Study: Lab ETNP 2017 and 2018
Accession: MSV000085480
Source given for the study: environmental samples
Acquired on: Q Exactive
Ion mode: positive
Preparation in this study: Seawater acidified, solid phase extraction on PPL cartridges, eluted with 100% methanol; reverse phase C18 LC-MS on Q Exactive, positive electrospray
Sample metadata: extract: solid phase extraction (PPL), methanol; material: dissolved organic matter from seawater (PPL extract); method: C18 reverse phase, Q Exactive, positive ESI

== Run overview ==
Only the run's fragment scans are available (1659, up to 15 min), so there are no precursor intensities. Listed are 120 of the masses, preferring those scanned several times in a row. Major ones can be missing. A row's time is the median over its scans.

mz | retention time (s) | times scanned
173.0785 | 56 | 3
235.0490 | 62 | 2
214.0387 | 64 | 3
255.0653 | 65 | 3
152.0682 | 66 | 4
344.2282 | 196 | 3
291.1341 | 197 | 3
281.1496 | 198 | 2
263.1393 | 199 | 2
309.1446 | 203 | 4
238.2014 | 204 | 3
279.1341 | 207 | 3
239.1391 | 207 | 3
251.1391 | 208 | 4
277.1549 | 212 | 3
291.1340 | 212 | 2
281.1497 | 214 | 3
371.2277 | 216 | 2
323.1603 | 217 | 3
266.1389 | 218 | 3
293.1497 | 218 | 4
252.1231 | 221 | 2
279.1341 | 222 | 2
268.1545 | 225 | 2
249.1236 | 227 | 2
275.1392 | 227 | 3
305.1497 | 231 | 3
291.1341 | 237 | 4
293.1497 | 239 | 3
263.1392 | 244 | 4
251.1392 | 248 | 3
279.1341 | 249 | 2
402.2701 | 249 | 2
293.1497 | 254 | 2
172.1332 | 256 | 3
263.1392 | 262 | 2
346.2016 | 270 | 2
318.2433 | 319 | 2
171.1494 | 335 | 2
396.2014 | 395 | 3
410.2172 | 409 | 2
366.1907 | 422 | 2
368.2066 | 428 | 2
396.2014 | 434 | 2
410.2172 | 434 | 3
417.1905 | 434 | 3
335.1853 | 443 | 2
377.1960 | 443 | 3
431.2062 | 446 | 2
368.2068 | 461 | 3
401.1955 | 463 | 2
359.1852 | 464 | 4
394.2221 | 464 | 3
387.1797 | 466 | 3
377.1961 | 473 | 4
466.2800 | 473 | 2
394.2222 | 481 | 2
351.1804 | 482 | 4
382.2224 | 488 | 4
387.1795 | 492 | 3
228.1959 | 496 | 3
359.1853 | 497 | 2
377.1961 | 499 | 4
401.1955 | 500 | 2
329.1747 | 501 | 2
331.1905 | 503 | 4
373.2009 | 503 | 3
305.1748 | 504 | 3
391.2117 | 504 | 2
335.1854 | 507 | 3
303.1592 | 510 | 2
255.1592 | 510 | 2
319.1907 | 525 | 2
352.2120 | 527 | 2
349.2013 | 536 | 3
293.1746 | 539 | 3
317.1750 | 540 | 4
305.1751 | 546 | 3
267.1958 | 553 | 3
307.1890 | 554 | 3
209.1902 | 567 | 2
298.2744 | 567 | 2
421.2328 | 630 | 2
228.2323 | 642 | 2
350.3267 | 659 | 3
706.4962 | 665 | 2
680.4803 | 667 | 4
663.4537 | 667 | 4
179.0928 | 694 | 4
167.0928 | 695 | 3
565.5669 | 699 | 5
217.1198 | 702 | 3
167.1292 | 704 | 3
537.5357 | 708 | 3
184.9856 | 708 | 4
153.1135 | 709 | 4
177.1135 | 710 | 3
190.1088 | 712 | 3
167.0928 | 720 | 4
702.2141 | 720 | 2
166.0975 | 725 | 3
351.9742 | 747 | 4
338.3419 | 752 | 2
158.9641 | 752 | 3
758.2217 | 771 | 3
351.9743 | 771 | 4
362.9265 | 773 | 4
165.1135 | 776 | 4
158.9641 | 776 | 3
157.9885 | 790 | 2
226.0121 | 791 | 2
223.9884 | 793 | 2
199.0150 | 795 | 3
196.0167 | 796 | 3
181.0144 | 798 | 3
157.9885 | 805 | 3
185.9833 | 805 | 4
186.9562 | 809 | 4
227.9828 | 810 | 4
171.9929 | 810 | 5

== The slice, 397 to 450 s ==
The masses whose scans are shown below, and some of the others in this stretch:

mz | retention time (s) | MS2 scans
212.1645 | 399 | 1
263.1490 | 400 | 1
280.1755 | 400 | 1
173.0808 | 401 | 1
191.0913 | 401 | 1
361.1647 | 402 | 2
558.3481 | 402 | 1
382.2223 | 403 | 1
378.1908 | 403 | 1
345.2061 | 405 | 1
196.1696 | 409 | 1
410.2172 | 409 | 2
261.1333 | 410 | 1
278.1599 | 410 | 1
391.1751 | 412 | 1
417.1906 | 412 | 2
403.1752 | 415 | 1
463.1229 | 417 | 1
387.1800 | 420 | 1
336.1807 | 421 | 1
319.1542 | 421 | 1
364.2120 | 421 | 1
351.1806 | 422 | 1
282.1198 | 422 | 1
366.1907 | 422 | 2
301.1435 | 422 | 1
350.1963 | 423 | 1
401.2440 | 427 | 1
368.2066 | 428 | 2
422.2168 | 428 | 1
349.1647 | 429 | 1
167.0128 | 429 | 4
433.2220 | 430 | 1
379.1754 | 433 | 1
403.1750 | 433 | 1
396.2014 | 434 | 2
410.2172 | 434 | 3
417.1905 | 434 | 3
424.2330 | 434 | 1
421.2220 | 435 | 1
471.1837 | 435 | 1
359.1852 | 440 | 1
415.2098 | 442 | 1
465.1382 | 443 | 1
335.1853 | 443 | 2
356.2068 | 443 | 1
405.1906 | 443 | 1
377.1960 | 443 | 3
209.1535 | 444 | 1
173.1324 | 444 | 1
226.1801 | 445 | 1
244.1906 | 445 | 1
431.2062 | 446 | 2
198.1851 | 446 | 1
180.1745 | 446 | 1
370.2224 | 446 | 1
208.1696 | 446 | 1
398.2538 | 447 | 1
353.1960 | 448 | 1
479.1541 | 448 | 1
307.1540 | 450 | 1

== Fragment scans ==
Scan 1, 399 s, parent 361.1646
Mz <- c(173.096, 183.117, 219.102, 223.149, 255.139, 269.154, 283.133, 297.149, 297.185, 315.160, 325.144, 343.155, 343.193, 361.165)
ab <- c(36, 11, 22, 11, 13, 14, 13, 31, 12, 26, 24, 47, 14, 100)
The ion is C20H25O6+. (p = 1.00)

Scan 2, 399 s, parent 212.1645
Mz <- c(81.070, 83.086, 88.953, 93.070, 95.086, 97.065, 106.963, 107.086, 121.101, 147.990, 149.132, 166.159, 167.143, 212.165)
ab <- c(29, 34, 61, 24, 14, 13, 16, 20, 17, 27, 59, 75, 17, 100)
The ion is C12H22NO2+. (p = 1.00).
Chance of each structure:
- azacyclotridecane-2,13-dione, O=C1CCCCCCCCCCC(=O)N1 as [M+H]+ 0.16
- 12-amino-12-oxododecanoic acid, NC(=O)CCCCCCCCCCC(=O)O as [M+H-H2O]+ (in silico) 0.09
- other 0.75

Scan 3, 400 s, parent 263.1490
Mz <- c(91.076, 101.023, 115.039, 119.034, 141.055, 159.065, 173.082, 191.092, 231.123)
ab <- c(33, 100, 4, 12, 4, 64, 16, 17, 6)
The ion is C12H23O6+. (p = 1.00)

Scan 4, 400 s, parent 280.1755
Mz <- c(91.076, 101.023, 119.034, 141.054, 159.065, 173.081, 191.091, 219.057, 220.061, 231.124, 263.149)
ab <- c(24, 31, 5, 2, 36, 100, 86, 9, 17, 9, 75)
Losses from the precursor: NH3 to 263.149. Ion C12H26NO6+, likely [M+NH4]+ of C12H22O6; structure open. (p = 0.99).
Chance of each structure for C12H22O6 [M+NH4]+:
- bis(2-methoxypropyl) butanedioate, COC(C)COC(=O)CCC(=O)OCC(C)OC 0.15
- bis(3-methoxypropyl) butanedioate, COCCCOC(=O)CCC(=O)OCCCOC (in silico) 0.13
- bis(2-methoxypropyl) 2-methylpropanedioate, COC(C)COC(=O)C(C)C(=O)OCC(C)OC 0.03
- bis(1-methoxypropan-2-yl) butanedioate, COCC(C)OC(=O)CCC(=O)OC(C)COC (in silico) 0.03
- other 0.66

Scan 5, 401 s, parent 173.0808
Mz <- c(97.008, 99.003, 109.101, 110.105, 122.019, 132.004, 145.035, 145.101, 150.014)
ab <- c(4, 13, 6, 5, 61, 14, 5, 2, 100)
The ion is C8H13O4+. This ion alone may not settle the call. Much of the strong signal is not assigned to this ion.

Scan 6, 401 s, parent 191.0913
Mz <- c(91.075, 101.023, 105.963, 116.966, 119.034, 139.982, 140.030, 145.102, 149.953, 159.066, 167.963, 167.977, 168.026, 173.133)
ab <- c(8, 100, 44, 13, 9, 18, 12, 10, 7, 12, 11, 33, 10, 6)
Losses from the precursor: CH4O to 159.066. Ion C8H15O5+, likely [M+H]+ of C8H14O5; structure open.

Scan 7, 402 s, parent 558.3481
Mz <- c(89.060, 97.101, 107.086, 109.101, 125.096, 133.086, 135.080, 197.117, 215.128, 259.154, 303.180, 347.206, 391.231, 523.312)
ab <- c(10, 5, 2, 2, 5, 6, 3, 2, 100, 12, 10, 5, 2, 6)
Ion C25H52NO12+, likely [M+NH4]+ of C25H48O12; structure open. (p = 0.98).
Chance of each structure for C25H48O12 [M+NH4]+:
- O=C(O)CCCCCCCC(=O)OCCOCCOCCOCCOCCOCCOCCOCCO (in silico) 0.13
- O=C(CCCCCCCC(=O)OCCOCCOCCOCCO)OCCOCCOCCOCCO (in silico) 0.09
- other 0.78

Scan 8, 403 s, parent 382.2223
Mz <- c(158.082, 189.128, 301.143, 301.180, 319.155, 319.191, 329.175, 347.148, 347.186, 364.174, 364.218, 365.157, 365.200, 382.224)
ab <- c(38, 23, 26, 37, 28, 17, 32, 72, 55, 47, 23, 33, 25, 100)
Losses from the precursor: H2O + NH3 to 347.186. Tentative composition C20H32NO6+. (p = 0.77)

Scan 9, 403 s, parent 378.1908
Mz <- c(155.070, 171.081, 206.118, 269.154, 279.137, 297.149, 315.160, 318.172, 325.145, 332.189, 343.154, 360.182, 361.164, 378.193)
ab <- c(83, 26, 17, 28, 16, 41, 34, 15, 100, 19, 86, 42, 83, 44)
The ion is C20H28NO6+. (p = 1.00)

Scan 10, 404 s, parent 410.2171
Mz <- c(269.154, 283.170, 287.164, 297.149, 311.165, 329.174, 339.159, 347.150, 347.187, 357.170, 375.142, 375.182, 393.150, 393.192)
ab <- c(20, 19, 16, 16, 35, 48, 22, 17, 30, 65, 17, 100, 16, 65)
Ion C21H32NO7+, likely [M+NH4]+ of C21H28O7; structure open. (p = 0.94)

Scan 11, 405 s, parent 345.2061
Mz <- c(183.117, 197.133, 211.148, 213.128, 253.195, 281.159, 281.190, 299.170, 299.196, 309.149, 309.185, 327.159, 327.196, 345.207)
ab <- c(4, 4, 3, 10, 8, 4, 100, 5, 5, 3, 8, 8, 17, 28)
The ion is C21H29O4+. (p = 1.00)

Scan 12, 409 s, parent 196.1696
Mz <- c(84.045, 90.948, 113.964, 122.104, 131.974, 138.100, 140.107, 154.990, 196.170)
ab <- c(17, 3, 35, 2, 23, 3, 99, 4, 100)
Losses from the precursor: C4H8 to 140.107. Ion C12H22NO+, likely [M+H]+ of C12H21NO; structure open. (p = 0.77)

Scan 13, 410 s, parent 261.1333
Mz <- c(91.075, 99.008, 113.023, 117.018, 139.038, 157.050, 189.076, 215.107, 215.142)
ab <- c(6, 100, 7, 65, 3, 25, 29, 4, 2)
The ion is C12H21O6+. (p = 0.93)

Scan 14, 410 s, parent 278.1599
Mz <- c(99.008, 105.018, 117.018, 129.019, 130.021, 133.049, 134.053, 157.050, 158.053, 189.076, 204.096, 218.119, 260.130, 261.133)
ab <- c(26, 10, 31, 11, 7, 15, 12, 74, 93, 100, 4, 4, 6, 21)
Losses from the precursor: NH3 to 261.133. Ion C12H24NO6+, likely [M+NH4]+ of C12H20O6; structure open. A better scan would help confirm this. (p = 0.80)

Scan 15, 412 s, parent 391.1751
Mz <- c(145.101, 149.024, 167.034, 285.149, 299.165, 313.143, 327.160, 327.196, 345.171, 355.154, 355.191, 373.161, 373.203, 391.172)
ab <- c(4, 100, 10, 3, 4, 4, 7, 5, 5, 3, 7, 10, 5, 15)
Ion C21H27O7+, likely [M+H]+ of C21H26O7; structure open. (p = 0.81)

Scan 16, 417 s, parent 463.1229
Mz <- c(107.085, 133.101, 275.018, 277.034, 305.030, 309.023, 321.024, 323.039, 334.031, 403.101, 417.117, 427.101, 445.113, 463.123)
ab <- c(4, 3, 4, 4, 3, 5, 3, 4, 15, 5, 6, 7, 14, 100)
Losses from the precursor: H2O to 445.113, 2 H2O to 427.101, CH2O2 to 417.117, C2H4O2 to 403.101. By mass alone: 133.101 C10H13+, 107.085 C8H11+. Ranked ion formulas (unconfirmed): C22H28BrN2O4+, score 0.42; C21H20N4NaO7+, score 0.10. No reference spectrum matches.

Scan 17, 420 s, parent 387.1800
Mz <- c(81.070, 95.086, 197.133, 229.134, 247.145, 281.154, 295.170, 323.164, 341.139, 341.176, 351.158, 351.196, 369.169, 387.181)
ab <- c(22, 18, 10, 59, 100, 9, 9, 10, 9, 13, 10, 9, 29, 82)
Losses from the precursor: H2O to 369.169, 2 H2O to 351.158. Tentative composition C22H27O6+.

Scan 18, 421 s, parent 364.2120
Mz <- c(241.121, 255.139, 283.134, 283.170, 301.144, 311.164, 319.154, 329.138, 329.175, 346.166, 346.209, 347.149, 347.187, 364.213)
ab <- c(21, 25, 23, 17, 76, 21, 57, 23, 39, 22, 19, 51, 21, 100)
Losses from the precursor: H2O + NH3 to 329.175, C2H7N to 319.154. Ion C20H30NO5+, likely [M+NH4]+ of C20H26O5; structure open. (p = 0.84)

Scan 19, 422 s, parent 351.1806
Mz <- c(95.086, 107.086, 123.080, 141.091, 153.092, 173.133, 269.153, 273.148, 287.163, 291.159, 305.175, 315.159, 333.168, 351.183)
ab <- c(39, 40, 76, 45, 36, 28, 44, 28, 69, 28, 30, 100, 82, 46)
Losses from the precursor: 2 H2O to 315.159, CH2O2 to 305.175, C2H4O2 to 291.159. Ion C19H27O6+, likely [M+H]+ of C19H26O6; structure open. (p = 0.87)

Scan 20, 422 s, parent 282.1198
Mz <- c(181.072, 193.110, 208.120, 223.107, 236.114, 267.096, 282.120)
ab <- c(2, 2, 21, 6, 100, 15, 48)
Ion C11H16N5O4+, likely [M+H]+ of C11H15N5O4; structure open. (p = 0.96)

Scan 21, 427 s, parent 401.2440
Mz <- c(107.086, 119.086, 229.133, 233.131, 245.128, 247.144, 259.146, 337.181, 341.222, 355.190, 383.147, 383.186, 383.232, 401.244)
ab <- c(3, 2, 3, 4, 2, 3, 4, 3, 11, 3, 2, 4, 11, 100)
Losses from the precursor: C2H4O2 to 341.222. By mass alone: 119.086 C9H11+, 107.086 C8H11+. No confident formula. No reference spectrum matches.

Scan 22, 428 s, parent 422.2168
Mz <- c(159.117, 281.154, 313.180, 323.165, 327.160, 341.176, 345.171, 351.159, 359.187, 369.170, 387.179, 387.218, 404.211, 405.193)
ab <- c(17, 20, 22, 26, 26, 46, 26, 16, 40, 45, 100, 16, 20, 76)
Losses from the precursor: H2O + NH3 to 387.179. Ion C22H32NO7+, likely [M+NH4]+ of C22H28O7; structure open. (p = 0.93)

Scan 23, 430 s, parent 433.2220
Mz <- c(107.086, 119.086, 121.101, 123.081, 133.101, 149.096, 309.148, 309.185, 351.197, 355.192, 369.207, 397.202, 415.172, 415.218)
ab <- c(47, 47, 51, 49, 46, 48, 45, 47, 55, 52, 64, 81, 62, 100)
Losses from the precursor: 2 H2O to 397.202, CH2O2 + H2O to 369.207. Tentative composition C24H33O7+. (p = 0.83)

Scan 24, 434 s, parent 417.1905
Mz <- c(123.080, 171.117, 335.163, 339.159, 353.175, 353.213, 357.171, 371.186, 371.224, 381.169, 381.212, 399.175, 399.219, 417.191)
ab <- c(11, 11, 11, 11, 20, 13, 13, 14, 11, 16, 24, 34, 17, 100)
Losses from the precursor: 2 H2O to 381.169, CH2O2 to 371.186, C2H4O2 to 357.171, CH2O2 + H2O to 353.175. Ion C23H29O7+, likely [M+H]+ of C23H28O7; structure open. (p = 0.72)

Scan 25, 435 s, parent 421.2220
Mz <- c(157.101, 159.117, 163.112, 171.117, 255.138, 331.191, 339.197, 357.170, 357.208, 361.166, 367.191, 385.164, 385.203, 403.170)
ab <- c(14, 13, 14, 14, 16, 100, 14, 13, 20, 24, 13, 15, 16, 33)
Losses from the precursor: 3 H2O to 367.191. Tentative composition C23H33O7+. (p = 0.63).
Chance of each structure for C23H32O7 [M+H]+:
- CC12CCC3C(CCC4(O)CC(O)CCC34C(=O)O)C1(O)CCC2C1=CC(=O)OC1 0.32
- CC12CCC(O)CC1(O)CCC1C2C(O)CC2(C=O)C(C3=CC(=O)OC3)CCC12O 0.11
- other 0.57

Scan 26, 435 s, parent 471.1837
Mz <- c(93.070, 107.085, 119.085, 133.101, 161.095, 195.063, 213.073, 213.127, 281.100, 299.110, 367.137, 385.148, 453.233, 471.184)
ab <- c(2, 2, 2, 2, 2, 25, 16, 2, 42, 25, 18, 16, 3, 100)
Tentatively CC(O)CC(=O)OC(C)CC(=O)OC(C)CC(=O)OC(C)CC(=O)OC(C)CC(=O)O (C20H32O11, [M+Na]+). (p = 0.64). Class: Carboxylic acids and derivatives.
Chance of each structure for C20H32O11 [M+Na]+:
- CC(O)CC(=O)OC(C)CC(=O)OC(C)CC(=O)OC(C)CC(=O)OC(C)CC(=O)O 0.64
- other 0.36

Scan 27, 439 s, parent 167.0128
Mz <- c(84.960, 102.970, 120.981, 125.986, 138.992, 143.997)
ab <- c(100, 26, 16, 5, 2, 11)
Likely inorganic or metal-containing ion. (p = 0.80)

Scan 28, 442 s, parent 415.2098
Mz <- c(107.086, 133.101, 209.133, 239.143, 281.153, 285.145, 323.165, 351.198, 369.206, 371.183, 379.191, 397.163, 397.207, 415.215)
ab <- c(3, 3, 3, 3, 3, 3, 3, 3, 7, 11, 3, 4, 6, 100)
By mass alone: 133.101 C10H13+, 107.086 C8H11+. No confident formula. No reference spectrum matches.

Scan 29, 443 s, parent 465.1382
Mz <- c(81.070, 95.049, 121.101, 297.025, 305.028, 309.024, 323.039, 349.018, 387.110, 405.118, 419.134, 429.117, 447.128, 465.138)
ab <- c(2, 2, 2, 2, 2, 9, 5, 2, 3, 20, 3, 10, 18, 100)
Losses from the precursor: H2O to 447.128, 2 H2O to 429.117, CH2O2 to 419.134, C2H4O2 to 405.118. By mass alone: 121.101 C9H13+, 95.049 C6H7O+, 81.070 C6H9+. Ranked ion formulas (unconfirmed): C21H22N4NaO7+, score 0.36. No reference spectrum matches.

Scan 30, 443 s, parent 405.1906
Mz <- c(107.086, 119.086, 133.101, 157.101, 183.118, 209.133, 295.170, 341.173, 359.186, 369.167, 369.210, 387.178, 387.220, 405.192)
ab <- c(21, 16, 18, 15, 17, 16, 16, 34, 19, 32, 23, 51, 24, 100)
Losses from the precursor: CH2O2 to 359.186. Ion C22H29O7+, likely [M+H]+ of C22H28O7; structure open. (p = 0.85)

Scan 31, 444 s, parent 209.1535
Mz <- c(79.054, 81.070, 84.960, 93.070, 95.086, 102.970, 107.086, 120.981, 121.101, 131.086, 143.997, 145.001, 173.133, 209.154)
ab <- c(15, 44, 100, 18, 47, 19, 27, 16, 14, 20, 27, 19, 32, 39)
Losses from the precursor: 2 H2O to 173.133. The ion is C13H21O2+. (p = 0.99)

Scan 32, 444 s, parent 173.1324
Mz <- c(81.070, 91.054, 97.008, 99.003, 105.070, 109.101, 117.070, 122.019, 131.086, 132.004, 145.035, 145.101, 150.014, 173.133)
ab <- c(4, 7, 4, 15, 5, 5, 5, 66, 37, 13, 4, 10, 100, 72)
Losses from the precursor: C3H6 to 131.086. The ion is C13H17+. Much of the strong signal is not assigned to this ion.

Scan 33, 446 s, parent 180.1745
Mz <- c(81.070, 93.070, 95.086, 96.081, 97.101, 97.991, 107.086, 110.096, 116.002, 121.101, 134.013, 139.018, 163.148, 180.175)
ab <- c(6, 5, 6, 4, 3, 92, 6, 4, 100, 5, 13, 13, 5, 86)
Tentative composition C12H22N+. A better scan would help confirm this. Much of the strong signal is not assigned to this ion.

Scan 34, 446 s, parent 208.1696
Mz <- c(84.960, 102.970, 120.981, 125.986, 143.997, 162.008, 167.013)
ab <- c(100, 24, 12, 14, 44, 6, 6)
Tentative composition C13H22NO+. A better scan would help confirm this. Much of the strong signal is not assigned to this ion.

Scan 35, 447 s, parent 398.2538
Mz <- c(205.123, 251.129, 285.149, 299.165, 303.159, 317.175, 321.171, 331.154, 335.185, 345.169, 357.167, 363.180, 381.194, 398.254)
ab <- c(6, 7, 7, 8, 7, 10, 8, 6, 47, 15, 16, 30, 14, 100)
Tentative composition C21H36NO6+. (p = 0.72)

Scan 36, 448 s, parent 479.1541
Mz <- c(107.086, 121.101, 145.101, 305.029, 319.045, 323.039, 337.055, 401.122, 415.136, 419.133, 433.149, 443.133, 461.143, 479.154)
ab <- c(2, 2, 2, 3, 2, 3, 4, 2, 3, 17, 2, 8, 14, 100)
Losses from the precursor: 2 H2O to 443.133, CH2O2 to 433.149, C2H4O2 to 419.133. By mass alone: 145.101 C11H13+, 121.101 C9H13+, 107.086 C8H11+. Ranked ion formulas (unconfirmed): C23H32BrN2O4+, score 0.47; C22H24N4NaO7+, score 0.14. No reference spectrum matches.

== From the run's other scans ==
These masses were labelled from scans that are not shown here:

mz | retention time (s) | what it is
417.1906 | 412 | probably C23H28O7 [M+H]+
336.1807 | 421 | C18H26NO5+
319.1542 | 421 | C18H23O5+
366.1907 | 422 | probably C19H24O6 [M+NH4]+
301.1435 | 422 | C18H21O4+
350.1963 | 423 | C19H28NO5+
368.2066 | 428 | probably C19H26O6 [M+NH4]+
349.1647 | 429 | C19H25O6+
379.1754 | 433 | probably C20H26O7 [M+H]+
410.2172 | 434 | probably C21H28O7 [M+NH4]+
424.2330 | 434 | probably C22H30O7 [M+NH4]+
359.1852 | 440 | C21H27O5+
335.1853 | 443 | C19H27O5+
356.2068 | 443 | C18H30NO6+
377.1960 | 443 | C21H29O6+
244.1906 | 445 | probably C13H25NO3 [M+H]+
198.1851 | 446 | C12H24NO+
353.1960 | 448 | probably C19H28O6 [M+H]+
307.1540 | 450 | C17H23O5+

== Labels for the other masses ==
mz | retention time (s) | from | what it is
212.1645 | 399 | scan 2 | C12H22NO2+
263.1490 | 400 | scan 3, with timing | probably [M+H]+ of the molecule that gives 280.1755 (C12H22O6)
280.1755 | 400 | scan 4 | probably C12H22O6 [M+NH4]+
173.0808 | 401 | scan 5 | probably C8H13O4+ (the spectrum may be mixed)
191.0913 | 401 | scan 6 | probably C8H14O5 [M+H]+
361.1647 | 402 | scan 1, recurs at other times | C20H25O6+ (perhaps background, or a peak's tail)
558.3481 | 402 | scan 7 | probably C25H48O12 [M+NH4]+
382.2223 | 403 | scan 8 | tentatively C20H32NO6+
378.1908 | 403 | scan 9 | C20H28NO6+
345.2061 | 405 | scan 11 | C21H29O4+
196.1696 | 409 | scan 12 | probably C12H21NO [M+H]+
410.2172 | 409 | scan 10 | probably C21H28O7 [M+NH4]+
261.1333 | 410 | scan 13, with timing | probably [M+H]+ of the molecule that gives 278.1599 (C12H20O6)
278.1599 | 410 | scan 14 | probably C12H20O6 [M+NH4]+
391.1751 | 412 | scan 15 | probably C21H26O7 [M+H]+
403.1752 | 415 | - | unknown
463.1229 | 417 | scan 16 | unknown
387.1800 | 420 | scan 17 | tentatively C22H27O6+
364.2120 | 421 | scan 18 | probably C20H26O5 [M+NH4]+
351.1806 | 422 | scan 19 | probably C19H26O6 [M+H]+
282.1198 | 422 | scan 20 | probably C11H15N5O4 [M+H]+
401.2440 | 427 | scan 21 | unknown
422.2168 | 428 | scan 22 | probably C22H28O7 [M+NH4]+
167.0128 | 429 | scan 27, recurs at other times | probably an inorganic or metal-containing ion (perhaps background, or a peak's tail)
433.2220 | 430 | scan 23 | tentatively C24H33O7+
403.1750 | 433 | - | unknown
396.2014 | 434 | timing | probably [M+NH4]+ of the molecule that gives 379.1754 (C20H26O7)
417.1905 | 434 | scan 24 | probably C23H28O7 [M+H]+
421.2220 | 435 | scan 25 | tentatively C23H33O7+
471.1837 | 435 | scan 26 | tentatively CC(O)CC(=O)OC(C)CC(=O)OC(C)CC(=O)OC(C)CC(=O)OC(C)CC(=O)O, C20H32O11 [M+Na]+
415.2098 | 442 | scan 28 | unknown
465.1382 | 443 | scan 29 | unknown
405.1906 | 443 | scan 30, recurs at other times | probably C22H28O7 [M+H]+ (perhaps background, or a peak's tail)
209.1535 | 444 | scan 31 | C13H21O2+
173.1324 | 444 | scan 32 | probably C13H17+ (the spectrum may be mixed)
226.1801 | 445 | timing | probably [M+H-H2O]+ of the molecule that gives 244.1906 (C13H25NO3)
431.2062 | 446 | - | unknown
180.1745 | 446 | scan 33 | tentatively C12H22N+ (the spectrum may be mixed)
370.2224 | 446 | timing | probably [M+NH4]+ of the molecule that gives 353.1960 (C19H28O6)
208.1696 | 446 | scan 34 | tentatively C13H22NO+ (the spectrum may be mixed)
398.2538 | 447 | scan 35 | tentatively C21H36NO6+
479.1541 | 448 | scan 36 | unknown

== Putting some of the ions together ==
- At 400 s, 2 masses probably come from one molecule, C12H22O6: 280.1755 [M+NH4]+ and 263.1490 [M+H]+.
- At 410 s, 2 masses probably come from one molecule, C12H20O6: 278.1599 [M+NH4]+ and 261.1333 [M+H]+.
- At 433 s, 2 masses probably come from one molecule, C20H26O7: 379.1754 [M+H]+ and 396.2014 [M+NH4]+.
- At 445 s, 2 masses probably come from one molecule, C13H25NO3: 244.1906 [M+H]+ and 226.1801 [M+H-H2O]+.
- At 448 s, 2 masses probably come from one molecule, C19H28O6: 353.1960 [M+H]+ and 370.2224 [M+NH4]+.